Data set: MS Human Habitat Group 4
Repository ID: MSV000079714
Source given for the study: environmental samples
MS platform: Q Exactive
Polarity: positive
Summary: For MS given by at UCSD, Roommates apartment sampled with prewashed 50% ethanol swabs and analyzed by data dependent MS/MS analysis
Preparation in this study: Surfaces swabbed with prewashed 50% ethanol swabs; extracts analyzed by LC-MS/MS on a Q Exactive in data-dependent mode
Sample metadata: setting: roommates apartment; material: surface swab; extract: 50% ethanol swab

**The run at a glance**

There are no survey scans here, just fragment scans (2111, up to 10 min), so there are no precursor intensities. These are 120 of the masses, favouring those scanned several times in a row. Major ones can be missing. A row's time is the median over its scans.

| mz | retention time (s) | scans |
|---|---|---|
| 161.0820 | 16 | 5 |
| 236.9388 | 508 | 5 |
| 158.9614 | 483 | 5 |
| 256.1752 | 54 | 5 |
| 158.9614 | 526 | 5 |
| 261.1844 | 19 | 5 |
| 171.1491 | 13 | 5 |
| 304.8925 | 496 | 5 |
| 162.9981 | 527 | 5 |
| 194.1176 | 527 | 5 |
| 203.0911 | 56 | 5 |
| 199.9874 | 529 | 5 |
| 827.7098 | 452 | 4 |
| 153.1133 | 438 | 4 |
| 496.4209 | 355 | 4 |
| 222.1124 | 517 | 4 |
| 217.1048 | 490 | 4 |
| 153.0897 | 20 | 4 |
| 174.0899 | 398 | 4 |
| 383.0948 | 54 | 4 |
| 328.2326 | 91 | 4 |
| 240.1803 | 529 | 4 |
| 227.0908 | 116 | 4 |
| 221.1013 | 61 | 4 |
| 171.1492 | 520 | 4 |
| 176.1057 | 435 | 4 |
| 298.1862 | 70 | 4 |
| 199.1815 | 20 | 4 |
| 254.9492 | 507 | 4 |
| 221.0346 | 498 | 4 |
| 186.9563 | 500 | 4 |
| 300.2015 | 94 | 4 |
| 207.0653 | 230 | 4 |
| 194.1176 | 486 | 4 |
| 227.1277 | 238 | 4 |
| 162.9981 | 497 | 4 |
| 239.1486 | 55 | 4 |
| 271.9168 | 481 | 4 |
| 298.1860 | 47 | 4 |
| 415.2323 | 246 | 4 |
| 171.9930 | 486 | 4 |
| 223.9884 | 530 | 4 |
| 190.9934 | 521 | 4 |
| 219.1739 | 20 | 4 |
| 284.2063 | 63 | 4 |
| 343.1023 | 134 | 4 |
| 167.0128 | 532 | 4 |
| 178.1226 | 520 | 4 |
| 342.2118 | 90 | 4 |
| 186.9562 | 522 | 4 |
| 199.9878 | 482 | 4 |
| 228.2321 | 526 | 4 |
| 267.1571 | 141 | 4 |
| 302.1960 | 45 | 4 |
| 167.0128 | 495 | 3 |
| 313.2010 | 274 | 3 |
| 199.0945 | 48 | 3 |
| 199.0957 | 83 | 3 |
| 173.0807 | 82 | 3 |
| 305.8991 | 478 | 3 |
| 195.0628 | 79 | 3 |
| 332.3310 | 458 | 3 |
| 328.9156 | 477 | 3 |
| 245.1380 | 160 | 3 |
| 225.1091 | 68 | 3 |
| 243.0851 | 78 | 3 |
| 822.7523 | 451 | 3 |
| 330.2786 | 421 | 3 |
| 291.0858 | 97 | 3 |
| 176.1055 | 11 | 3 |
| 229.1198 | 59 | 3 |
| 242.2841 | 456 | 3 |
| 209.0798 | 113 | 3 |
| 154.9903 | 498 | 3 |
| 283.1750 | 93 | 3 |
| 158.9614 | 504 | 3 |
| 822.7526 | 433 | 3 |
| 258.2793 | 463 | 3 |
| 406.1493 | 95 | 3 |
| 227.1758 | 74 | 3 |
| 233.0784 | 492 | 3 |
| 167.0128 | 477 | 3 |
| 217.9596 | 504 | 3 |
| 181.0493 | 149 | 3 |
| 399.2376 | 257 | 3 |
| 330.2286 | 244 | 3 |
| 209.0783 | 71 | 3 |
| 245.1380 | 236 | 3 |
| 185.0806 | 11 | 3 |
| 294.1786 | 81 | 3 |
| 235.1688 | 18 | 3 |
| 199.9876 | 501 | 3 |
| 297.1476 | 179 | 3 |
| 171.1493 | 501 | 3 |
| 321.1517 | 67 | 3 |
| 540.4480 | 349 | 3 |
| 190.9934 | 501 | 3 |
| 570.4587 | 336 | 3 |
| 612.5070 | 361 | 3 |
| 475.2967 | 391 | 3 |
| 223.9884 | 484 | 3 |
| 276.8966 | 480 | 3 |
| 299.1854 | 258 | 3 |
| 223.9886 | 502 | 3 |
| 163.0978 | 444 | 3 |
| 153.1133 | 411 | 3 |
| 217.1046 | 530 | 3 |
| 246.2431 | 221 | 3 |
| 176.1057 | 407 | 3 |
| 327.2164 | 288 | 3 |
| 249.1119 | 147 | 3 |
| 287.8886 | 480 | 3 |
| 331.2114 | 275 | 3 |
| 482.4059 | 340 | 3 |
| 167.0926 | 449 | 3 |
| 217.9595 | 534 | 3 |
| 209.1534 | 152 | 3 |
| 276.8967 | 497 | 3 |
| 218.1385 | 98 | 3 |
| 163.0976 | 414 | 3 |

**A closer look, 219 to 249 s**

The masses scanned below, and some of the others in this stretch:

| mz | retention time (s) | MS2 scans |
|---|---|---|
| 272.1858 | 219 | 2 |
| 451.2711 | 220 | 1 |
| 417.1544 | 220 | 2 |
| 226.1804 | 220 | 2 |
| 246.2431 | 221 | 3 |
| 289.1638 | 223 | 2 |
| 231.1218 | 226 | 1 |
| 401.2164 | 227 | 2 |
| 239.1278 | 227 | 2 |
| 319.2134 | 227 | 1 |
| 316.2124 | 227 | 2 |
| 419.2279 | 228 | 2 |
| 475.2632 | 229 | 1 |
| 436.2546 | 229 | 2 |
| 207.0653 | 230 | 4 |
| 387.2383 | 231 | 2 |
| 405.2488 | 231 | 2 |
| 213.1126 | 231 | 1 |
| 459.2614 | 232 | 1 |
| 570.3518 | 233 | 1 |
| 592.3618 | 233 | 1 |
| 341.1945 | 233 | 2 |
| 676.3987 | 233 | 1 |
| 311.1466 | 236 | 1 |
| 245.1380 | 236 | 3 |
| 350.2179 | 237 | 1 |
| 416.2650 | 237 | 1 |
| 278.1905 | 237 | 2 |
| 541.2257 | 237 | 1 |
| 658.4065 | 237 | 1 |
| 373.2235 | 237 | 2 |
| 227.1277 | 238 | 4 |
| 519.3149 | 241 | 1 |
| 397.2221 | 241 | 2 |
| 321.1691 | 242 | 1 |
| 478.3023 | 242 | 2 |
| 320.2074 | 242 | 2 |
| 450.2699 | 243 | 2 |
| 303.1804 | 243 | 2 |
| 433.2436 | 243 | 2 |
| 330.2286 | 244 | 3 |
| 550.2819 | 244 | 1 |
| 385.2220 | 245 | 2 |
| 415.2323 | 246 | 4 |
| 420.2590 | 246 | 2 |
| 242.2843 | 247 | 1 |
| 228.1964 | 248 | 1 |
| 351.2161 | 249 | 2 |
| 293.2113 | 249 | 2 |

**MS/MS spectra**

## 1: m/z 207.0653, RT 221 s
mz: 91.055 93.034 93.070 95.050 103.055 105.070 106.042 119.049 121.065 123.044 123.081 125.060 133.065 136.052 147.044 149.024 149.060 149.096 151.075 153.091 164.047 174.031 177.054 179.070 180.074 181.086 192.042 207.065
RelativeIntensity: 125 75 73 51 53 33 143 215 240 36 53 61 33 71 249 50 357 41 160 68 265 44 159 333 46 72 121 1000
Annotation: Composition C11H11O4+; not identified further. Estimated probability 1.00.
Peak formulas, by exact mass: 91.055 = C7H7+; 93.034 = C6H5O+; 93.070 = C7H9+; 95.050 = C6H7O+; 103.055 = C8H7+; 105.070 = C8H9+; 106.042 = C7H6O+•; 119.049 = C8H7O+ (C3H4O3 lost); 121.065 = C8H9O+ (C3H2O3 lost); 123.044 = C7H7O2+ (C4H4O2 lost); 123.081 = C8H11O+ (C3O3 lost); 125.060 = C7H9O2+ (C4H2O2 lost); 133.065 = C9H9O+ (C2H2O3 lost); 136.052 = C8H8O2+•; 147.044 = C9H7O2+ (C2H4O2 lost); 149.024 = C8H5O3+ (C3H6O lost); 149.060 = C9H9O2+ (C2H2O2 lost); 151.075 = C9H11O2+ (C2O2 lost); 164.047 = C9H8O3+•; 174.031 = C10H6O3+•; 177.054 = C10H9O3+ (CH2O lost); 179.070 = C10H11O3+ (CO lost); 192.042 = C10H8O4+•; 207.065 = precursor

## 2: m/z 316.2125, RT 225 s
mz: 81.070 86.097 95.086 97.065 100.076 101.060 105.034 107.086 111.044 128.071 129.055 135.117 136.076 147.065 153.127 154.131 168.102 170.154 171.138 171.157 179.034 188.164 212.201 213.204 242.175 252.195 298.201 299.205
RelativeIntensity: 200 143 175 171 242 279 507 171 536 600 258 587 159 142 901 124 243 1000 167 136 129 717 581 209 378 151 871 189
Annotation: Ion C16H30NO5+, likely [M+H]+ of C16H29NO5; structure open. Estimated probability 0.75.
Peak formulas, by exact mass: 81.070 = C6H9+; 86.097 = C5H12N+; 95.086 = C7H11+; 97.065 = C6H9O+; 100.076 = C5H10NO+; 101.060 = C5H9O2+; 105.034 = C7H5O+; 107.086 = C8H11+; 111.044 = C6H7O2+; 128.071 = C6H10NO2+; 129.055 = C6H9O3+; 135.117 = C10H15+; 136.076 = C8H10NO+; 147.065 = C6H11O4+; 153.127 = C10H17O+; 168.102 = C9H14NO2+; 170.154 = C10H20NO+; 171.138 = C10H19O2+; 188.164 = C10H22NO2+; 212.201 = C13H26NO+; 242.175 = C13H24NO3+ (C3H6O2 lost); 252.195 = C15H26NO2+ (CH2O2 + H2O lost); 298.201 = C16H28NO4+ (H2O lost)

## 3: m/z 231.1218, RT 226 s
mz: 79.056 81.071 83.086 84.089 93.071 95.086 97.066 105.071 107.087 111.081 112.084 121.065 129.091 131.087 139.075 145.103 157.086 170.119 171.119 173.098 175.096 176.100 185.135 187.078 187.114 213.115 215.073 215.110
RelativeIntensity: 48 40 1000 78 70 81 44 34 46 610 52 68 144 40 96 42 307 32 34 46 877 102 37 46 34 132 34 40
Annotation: Ranked ion formulas (unconfirmed): C11H19O5+ 0.83. The first would be C11H18O5 as [M+H]+. Assuming C11H19O5+: peaks explained: 175.096 C8H15O4+, 157.086 C8H13O3+, 139.075 C8H11O2+, 129.091 C7H13O2+, 121.065 C8H9O+, 111.081 C7H11O+, 95.086 C7H11+, 83.086 C6H11+. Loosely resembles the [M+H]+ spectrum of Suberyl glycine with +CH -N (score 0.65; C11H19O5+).

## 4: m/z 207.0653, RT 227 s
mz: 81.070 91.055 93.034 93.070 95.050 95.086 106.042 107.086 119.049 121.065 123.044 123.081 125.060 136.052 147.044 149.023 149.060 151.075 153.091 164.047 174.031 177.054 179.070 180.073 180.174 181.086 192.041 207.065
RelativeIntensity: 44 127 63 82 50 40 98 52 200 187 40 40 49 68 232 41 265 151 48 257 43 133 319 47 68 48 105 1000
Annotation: Composition C11H11O4+; not identified further. Estimated probability 1.00.
Peak formulas, by exact mass: 91.055 = C7H7+; 93.034 = C6H5O+; 93.070 = C7H9+; 95.050 = C6H7O+; 106.042 = C7H6O+•; 107.086 = C8H11+ (C3O4 lost); 119.049 = C8H7O+ (C3H4O3 lost); 121.065 = C8H9O+ (C3H2O3 lost); 123.044 = C7H7O2+ (C4H4O2 lost); 123.081 = C8H11O+ (C3O3 lost); 125.060 = C7H9O2+ (C4H2O2 lost); 136.052 = C8H8O2+•; 147.044 = C9H7O2+ (C2H4O2 lost); 149.023 = C8H5O3+ (C3H6O lost); 149.060 = C9H9O2+ (C2H2O2 lost); 151.075 = C9H11O2+ (C2O2 lost); 164.047 = C9H8O3+•; 174.031 = C10H6O3+•; 177.054 = C10H9O3+ (CH2O lost); 179.070 = C10H11O3+ (CO lost); 192.041 = C10H8O4+•; 207.065 = precursor

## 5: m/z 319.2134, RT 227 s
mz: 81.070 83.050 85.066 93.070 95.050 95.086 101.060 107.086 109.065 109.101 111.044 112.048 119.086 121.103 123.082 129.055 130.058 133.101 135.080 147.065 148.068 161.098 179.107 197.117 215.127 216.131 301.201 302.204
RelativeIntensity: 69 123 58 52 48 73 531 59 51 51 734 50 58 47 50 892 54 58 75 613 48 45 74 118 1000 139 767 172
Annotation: Low-mass fragments fit 129.055 C6H9O3+, 119.086 C9H11+, 111.044 C6H7O2+, 109.101 C8H13+, 109.065 C7H9O+, 107.086 C8H11+, 101.060 C5H9O2+, 95.086 C7H11+, 93.070 C7H9+, 83.050 C5H7O+, 81.070 C6H9+.

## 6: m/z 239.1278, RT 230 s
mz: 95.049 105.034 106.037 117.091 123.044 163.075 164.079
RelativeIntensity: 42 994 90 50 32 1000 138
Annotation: Ion C13H19O4+, likely [M+H]+ of C13H18O4; structure open. Estimated probability 0.96. Class: Benzene and substituted derivatives.
Peak formulas, by exact mass: 95.049 = C6H7O+; 105.034 = C7H5O+; 117.091 = C6H13O2+; 163.075 = C10H11O2+ (C3H8O2 lost)

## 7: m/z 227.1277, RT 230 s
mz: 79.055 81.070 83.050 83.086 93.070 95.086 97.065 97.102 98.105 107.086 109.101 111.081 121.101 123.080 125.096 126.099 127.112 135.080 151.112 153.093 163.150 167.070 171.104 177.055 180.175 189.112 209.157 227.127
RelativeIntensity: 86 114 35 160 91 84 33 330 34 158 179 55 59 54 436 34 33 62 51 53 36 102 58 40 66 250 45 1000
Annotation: Composition C12H19O4+; not identified further. May be an in-source fragment. Estimated probability 1.00.
Peak formulas, by exact mass: 79.055 = C6H7+; 81.070 = C6H9+; 83.086 = C6H11+; 93.070 = C7H9+; 95.086 = C7H11+; 97.065 = C6H9O+; 97.102 = C7H13+; 107.086 = C8H11+; 109.101 = C8H13+; 111.081 = C7H11O+; 121.101 = C9H13+; 123.080 = C8H11O+; 125.096 = C8H13O+; 127.112 = C8H15O+; 135.080 = C9H11O+ (C3H8O3 lost); 151.112 = C10H15O+ (C2H4O3 lost); 167.070 = C9H11O3+ (C3H8O lost); 189.112 = C9H17O4+ (C3H2 lost); 227.127 = precursor

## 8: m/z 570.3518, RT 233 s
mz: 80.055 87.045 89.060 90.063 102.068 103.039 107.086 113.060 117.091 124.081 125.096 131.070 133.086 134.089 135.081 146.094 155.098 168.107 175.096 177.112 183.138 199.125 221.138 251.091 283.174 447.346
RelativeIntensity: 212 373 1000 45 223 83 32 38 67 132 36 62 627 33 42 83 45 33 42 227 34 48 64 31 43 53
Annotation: Low-mass fragments fit 131.070 C6H11O3+, 117.091 C6H13O2+, 103.039 C4H7O3+, 89.060 C4H9O2+, 87.045 C4H7O2+. Often a marker: 89.060 (polyethylene glycol unit); isomers are possible. Ranked ion formulas (unconfirmed): C28H54NNaO7P+ 0.16.

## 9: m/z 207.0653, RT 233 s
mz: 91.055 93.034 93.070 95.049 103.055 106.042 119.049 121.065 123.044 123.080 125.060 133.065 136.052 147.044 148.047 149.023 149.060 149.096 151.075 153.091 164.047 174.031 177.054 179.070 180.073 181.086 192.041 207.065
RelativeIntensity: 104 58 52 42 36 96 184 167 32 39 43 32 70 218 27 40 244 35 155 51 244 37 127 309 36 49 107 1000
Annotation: Composition C11H11O4+; not identified further. Estimated probability 1.00.
Peak formulas, by exact mass: 91.055 = C7H7+; 93.034 = C6H5O+; 93.070 = C7H9+; 95.049 = C6H7O+; 103.055 = C8H7+; 106.042 = C7H6O+•; 119.049 = C8H7O+ (C3H4O3 lost); 121.065 = C8H9O+ (C3H2O3 lost); 123.044 = C7H7O2+ (C4H4O2 lost); 123.080 = C8H11O+ (C3O3 lost); 125.060 = C7H9O2+ (C4H2O2 lost); 133.065 = C9H9O+ (C2H2O3 lost); 136.052 = C8H8O2+•; 147.044 = C9H7O2+ (C2H4O2 lost); 149.023 = C8H5O3+ (C3H6O lost); 149.060 = C9H9O2+ (C2H2O2 lost); 151.075 = C9H11O2+ (C2O2 lost); 164.047 = C9H8O3+•; 174.031 = C10H6O3+•; 177.054 = C10H9O3+ (CH2O lost); 179.070 = C10H11O3+ (CO lost); 192.041 = C10H8O4+•; 207.065 = precursor
Candidates, with the chance of each: 0.07 4-(hydroxymethyl)-5,7-dimethoxy-3H-2-benzofuran-1-one, COc1cc(OC)c2c(c1CO)COC2=O as [M+H-H2O]+; 0.04 5,7-dimethoxy-1-benzofuran-2-carbaldehyde, COc1cc(OC)c2oc(C=O)cc2c1 as [M+H]+; 0.89 not listed

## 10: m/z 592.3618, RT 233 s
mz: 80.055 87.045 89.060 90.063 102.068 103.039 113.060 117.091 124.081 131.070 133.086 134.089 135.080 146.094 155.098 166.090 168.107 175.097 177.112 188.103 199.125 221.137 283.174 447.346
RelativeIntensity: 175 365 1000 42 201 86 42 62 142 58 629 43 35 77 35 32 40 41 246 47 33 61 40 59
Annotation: Low-mass fragments fit 131.070 C6H11O3+, 117.091 C6H13O2+, 103.039 C4H7O3+, 89.060 C4H9O2+, 87.045 C4H7O2+. Often a marker: 89.060 (polyethylene glycol unit); isomers are possible.

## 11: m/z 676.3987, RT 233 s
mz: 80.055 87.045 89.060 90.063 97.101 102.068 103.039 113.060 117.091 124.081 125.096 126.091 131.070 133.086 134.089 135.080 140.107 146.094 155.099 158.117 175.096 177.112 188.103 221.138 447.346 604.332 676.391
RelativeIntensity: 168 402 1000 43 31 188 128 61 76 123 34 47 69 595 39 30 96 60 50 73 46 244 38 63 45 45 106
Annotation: Low-mass fragments fit 131.070 C6H11O3+, 117.091 C6H13O2+, 113.060 C6H9O2+, 103.039 C4H7O3+, 89.060 C4H9O2+, 87.045 C4H7O2+. Often a marker: 89.060 (polyethylene glycol unit); isomers are possible.

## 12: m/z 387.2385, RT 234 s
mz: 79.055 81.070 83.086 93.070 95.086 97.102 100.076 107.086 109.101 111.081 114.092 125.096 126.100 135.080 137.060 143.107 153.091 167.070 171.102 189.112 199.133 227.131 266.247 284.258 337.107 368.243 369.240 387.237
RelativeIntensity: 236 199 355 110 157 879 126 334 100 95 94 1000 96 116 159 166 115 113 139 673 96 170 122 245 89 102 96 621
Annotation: Composition C20H35O7+; not identified further. Estimated probability 0.97.
Peak formulas, by exact mass: 79.055 = C6H7+; 81.070 = C6H9+; 83.086 = C6H11+; 93.070 = C7H9+; 95.086 = C7H11+; 97.102 = C7H13+; 107.086 = C8H11+; 109.101 = C8H13+; 111.081 = C7H11O+; 125.096 = C8H13O+; 135.080 = C9H11O+; 137.060 = C8H9O2+; 143.107 = C8H15O2+; 153.091 = C9H13O2+; 167.070 = C9H11O3+; 171.102 = C9H15O3+; 189.112 = C9H17O4+; 199.133 = C11H19O3+; 387.237 = precursor

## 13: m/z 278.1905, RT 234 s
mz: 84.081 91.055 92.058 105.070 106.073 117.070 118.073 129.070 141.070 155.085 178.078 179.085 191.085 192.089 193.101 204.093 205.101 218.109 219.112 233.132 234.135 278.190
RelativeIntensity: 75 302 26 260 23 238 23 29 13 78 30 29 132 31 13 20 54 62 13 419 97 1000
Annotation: Putatively Amitriptyline (C20H23N, [M+H]+): CN(C)CCC=C1c2ccccc2CCc2ccccc21.
Peak formulas, by exact mass: 84.081 = C5H10N+; 91.055 = C7H7+ benzyl/tropylium; 105.070 = C8H9+; 117.070 = C9H9+; 129.070 = C10H9+; 141.070 = C11H9+; 155.085 = C12H11+; 179.085 = C14H11+ (C6H13N lost); 191.085 = C15H11+ (C5H13N lost); 193.101 = C15H13+ (C5H11N lost); 205.101 = C16H13+ from *C=C1c2ccccc2CCc2ccccc21; 218.109 = C17H14+•; 233.132 = C18H17+ (C2H7N lost); 278.190 = precursor

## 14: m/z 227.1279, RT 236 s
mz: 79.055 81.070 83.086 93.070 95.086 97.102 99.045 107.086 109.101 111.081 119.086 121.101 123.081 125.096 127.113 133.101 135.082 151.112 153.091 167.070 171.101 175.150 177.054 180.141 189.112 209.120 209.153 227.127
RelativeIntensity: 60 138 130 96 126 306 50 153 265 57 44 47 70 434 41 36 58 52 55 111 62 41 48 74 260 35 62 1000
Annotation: Composition C12H19O4+; not identified further. May be an in-source fragment. Estimated probability 0.99.
Peak formulas, by exact mass: 79.055 = C6H7+; 81.070 = C6H9+; 83.086 = C6H11+; 93.070 = C7H9+; 95.086 = C7H11+; 97.102 = C7H13+; 107.086 = C8H11+; 109.101 = C8H13+; 111.081 = C7H11O+; 119.086 = C9H11+; 121.101 = C9H13+; 123.081 = C8H11O+; 125.096 = C8H13O+; 151.112 = C10H15O+ (C2H4O3 lost); 153.091 = C9H13O2+ (C3H6O2 lost); 167.070 = C9H11O3+ (C3H8O lost); 171.101 = C9H15O3+ (C3H4O lost); 189.112 = C9H17O4+ (C3H2 lost); 227.127 = precursor

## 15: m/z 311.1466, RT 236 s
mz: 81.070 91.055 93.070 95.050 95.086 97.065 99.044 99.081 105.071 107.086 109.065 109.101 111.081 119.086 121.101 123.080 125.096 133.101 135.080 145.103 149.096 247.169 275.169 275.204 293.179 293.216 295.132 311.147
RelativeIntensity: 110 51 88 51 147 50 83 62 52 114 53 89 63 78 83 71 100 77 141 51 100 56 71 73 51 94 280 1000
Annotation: Low-mass fragments fit 125.096 C8H13O+, 123.080 C8H11O+, 121.101 C9H13+, 119.086 C9H11+, 111.081 C7H11O+, 109.101 C8H13+, 109.065 C7H9O+, 107.086 C8H11+, 99.081 C6H11O+, 99.044 C5H7O2+, 97.065 C6H9O+, 95.086 C7H11+, 95.050 C6H7O+, 93.070 C7H9+, 91.055 C7H7+, 81.070 C6H9+. Often a marker: 91.055 (benzyl or tropylium); isomers are possible.

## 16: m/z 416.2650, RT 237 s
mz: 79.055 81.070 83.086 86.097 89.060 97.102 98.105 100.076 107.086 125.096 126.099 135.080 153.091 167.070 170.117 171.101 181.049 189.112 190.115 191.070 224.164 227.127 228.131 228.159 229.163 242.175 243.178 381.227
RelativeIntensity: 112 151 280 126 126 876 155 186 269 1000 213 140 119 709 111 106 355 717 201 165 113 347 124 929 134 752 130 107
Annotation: Neutral losses: H2O + NH3 to 381.227. Low-mass fragments fit 125.096 C8H13O+, 107.086 C8H11+, 100.076 C5H10NO+, 97.102 C7H13+, 89.060 C4H9O2+, 86.097 C5H12N+, 83.086 C6H11+, 81.070 C6H9+, 79.055 C6H7+. Ranked ion formulas (unconfirmed): C21H38NO7+ 0.48.

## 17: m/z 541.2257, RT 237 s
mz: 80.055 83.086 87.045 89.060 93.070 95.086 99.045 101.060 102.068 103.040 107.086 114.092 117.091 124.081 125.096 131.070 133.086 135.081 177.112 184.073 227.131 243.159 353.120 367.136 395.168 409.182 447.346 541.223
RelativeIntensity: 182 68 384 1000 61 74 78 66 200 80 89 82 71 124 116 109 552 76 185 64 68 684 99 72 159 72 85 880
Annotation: Neutral losses: C6H10O4 to 395.168. Low-mass fragments fit 135.081 C9H11O+, 125.096 C8H13O+, 117.091 C6H13O2+, 114.092 C6H12NO+, 107.086 C8H11+, 103.040 C4H7O3+, 101.060 C5H9O2+, 99.045 C5H7O2+, 95.086 C7H11+, 93.070 C7H9+, 89.060 C4H9O2+, 87.045 C4H7O2+, 83.086 C6H11+. Often a marker: 89.060 (polyethylene glycol unit); isomers are possible. Ranked ion formulas (unconfirmed): C24H38NaO12+ 0.21; C21H37N2O14+ 0.15.

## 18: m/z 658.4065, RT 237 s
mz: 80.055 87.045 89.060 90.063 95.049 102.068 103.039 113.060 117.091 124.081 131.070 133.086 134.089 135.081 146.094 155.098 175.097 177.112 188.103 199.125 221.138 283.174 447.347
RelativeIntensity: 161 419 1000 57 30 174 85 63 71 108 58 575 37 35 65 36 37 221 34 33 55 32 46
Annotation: Low-mass fragments fit 131.070 C6H11O3+, 117.091 C6H13O2+, 113.060 C6H9O2+, 103.039 C4H7O3+, 89.060 C4H9O2+, 87.045 C4H7O2+. Often a marker: 89.060 (polyethylene glycol unit); isomers are possible.

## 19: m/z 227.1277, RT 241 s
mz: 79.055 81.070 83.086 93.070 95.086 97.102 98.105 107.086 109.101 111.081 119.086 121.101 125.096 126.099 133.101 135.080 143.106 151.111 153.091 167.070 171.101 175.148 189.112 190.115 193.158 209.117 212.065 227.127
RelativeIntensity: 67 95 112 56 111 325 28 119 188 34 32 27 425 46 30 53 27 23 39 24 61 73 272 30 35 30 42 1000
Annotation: Composition C12H19O4+; not identified further. May be an in-source fragment. Estimated probability 0.99.
Peak formulas, by exact mass: 79.055 = C6H7+; 81.070 = C6H9+; 83.086 = C6H11+; 93.070 = C7H9+; 95.086 = C7H11+; 97.102 = C7H13+; 107.086 = C8H11+; 109.101 = C8H13+; 111.081 = C7H11O+; 119.086 = C9H11+; 121.101 = C9H13+; 125.096 = C8H13O+; 135.080 = C9H11O+ (C3H8O3 lost); 143.106 = C8H15O2+ (C4H4O2 lost); 151.111 = C10H15O+ (C2H4O3 lost); 153.091 = C9H13O2+ (C3H6O2 lost); 167.070 = C9H11O3+ (C3H8O lost); 171.101 = C9H15O3+ (C3H4O lost); 189.112 = C9H17O4+ (C3H2 lost); 209.117 = C12H17O3+ (H2O lost); 227.127 = precursor

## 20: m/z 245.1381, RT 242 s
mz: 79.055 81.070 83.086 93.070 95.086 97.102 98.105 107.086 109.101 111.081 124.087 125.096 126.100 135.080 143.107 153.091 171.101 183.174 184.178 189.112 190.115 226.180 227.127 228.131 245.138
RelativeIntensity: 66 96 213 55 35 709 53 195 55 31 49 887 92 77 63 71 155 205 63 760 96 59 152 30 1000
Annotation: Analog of Diethyl 2-methyl-3-oxosuccinate (CCOC(=O)C(=O)C(C)C(=O)OCC); mass difference +42.0470, +C3H6. (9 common, 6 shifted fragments) Ion C12H21O5+, neutral C12H20O5. The link is tentative.
Peak formulas, by exact mass: 79.055 = C6H7+; 81.070 = C6H9+; 83.086 = C6H11+; 93.070 = C7H9+; 97.102 = C7H13+; 107.086 = C8H11+; 109.101 = C8H13+; 111.081 = C7H11O+; 125.096 = C8H13O+; 135.080 = C9H11O+; 153.091 = C9H13O2+ (C3H8O3 lost); 171.101 = C9H15O3+ (C3H6O2 lost); 189.112 = C9H17O4+ (C3H4O lost); 245.138 = precursor

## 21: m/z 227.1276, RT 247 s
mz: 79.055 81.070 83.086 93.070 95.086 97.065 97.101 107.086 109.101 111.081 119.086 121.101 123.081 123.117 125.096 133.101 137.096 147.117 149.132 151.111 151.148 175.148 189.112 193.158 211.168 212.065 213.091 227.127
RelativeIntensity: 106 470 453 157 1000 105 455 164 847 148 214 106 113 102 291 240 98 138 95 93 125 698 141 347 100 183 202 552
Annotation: Composition C12H19O4+; not identified further. May be an in-source fragment. Estimated probability 0.99.
Peak formulas, by exact mass: 79.055 = C6H7+; 81.070 = C6H9+; 83.086 = C6H11+; 93.070 = C7H9+; 95.086 = C7H11+; 97.065 = C6H9O+; 97.101 = C7H13+; 107.086 = C8H11+; 109.101 = C8H13+; 111.081 = C7H11O+; 119.086 = C9H11+; 121.101 = C9H13+; 123.081 = C8H11O+; 123.117 = C9H15+; 125.096 = C8H13O+; 137.096 = C9H13O+ (C3H6O3 lost); 147.117 = C11H15+ (CH4O4 lost); 149.132 = C11H17+ (CH2O4 lost); 151.111 = C10H15O+ (C2H4O3 lost); 189.112 = C9H17O4+ (C3H2 lost); 227.127 = precursor

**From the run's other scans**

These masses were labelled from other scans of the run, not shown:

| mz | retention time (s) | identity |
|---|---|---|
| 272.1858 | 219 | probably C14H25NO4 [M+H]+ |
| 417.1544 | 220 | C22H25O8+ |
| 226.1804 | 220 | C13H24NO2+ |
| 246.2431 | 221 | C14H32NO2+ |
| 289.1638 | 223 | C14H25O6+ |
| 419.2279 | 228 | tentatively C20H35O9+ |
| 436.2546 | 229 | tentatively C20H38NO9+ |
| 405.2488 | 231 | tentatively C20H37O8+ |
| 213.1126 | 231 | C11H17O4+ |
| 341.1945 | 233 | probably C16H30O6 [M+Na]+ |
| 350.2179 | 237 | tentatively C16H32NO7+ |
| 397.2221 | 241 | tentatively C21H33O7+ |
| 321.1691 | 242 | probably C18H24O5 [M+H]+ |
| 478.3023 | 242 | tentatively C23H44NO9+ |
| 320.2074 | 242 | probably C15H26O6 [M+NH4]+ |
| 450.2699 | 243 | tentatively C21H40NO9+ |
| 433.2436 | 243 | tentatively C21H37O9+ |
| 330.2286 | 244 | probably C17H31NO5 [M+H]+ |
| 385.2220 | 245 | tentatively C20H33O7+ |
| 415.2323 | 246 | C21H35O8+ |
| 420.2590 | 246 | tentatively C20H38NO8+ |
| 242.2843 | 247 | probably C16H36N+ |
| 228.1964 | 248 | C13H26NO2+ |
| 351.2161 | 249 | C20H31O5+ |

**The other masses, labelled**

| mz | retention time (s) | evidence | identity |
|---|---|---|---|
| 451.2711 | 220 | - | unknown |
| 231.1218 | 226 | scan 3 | unknown |
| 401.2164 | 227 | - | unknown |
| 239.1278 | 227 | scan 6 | probably C13H18O4 [M+H]+ |
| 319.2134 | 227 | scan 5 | unknown |
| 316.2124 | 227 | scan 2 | probably C16H29NO5 [M+H]+ |
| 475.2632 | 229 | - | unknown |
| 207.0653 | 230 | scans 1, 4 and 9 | C11H11O4+ |
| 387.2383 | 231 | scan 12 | C20H35O7+ |
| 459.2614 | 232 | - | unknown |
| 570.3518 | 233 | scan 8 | unknown |
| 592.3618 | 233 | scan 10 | unknown |
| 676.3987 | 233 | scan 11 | unknown |
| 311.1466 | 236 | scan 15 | unknown |
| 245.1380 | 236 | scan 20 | C12H21O5+ |
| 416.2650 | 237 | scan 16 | unknown |
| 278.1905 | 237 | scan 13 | putatively Amitriptyline, C20H23N [M+H]+ |
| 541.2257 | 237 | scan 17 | unknown |
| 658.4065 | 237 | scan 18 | unknown |
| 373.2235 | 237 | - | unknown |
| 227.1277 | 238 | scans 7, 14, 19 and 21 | C12H19O4+ |
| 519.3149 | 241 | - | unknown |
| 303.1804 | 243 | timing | probably [M+H]+ of the molecule that gives 320.2074 (C15H26O6) |
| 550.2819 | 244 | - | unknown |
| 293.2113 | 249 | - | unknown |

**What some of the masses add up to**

- At 242 s, 2 masses probably come from one molecule, C15H26O6: 320.2074 [M+NH4]+ and 303.1804 [M+H]+.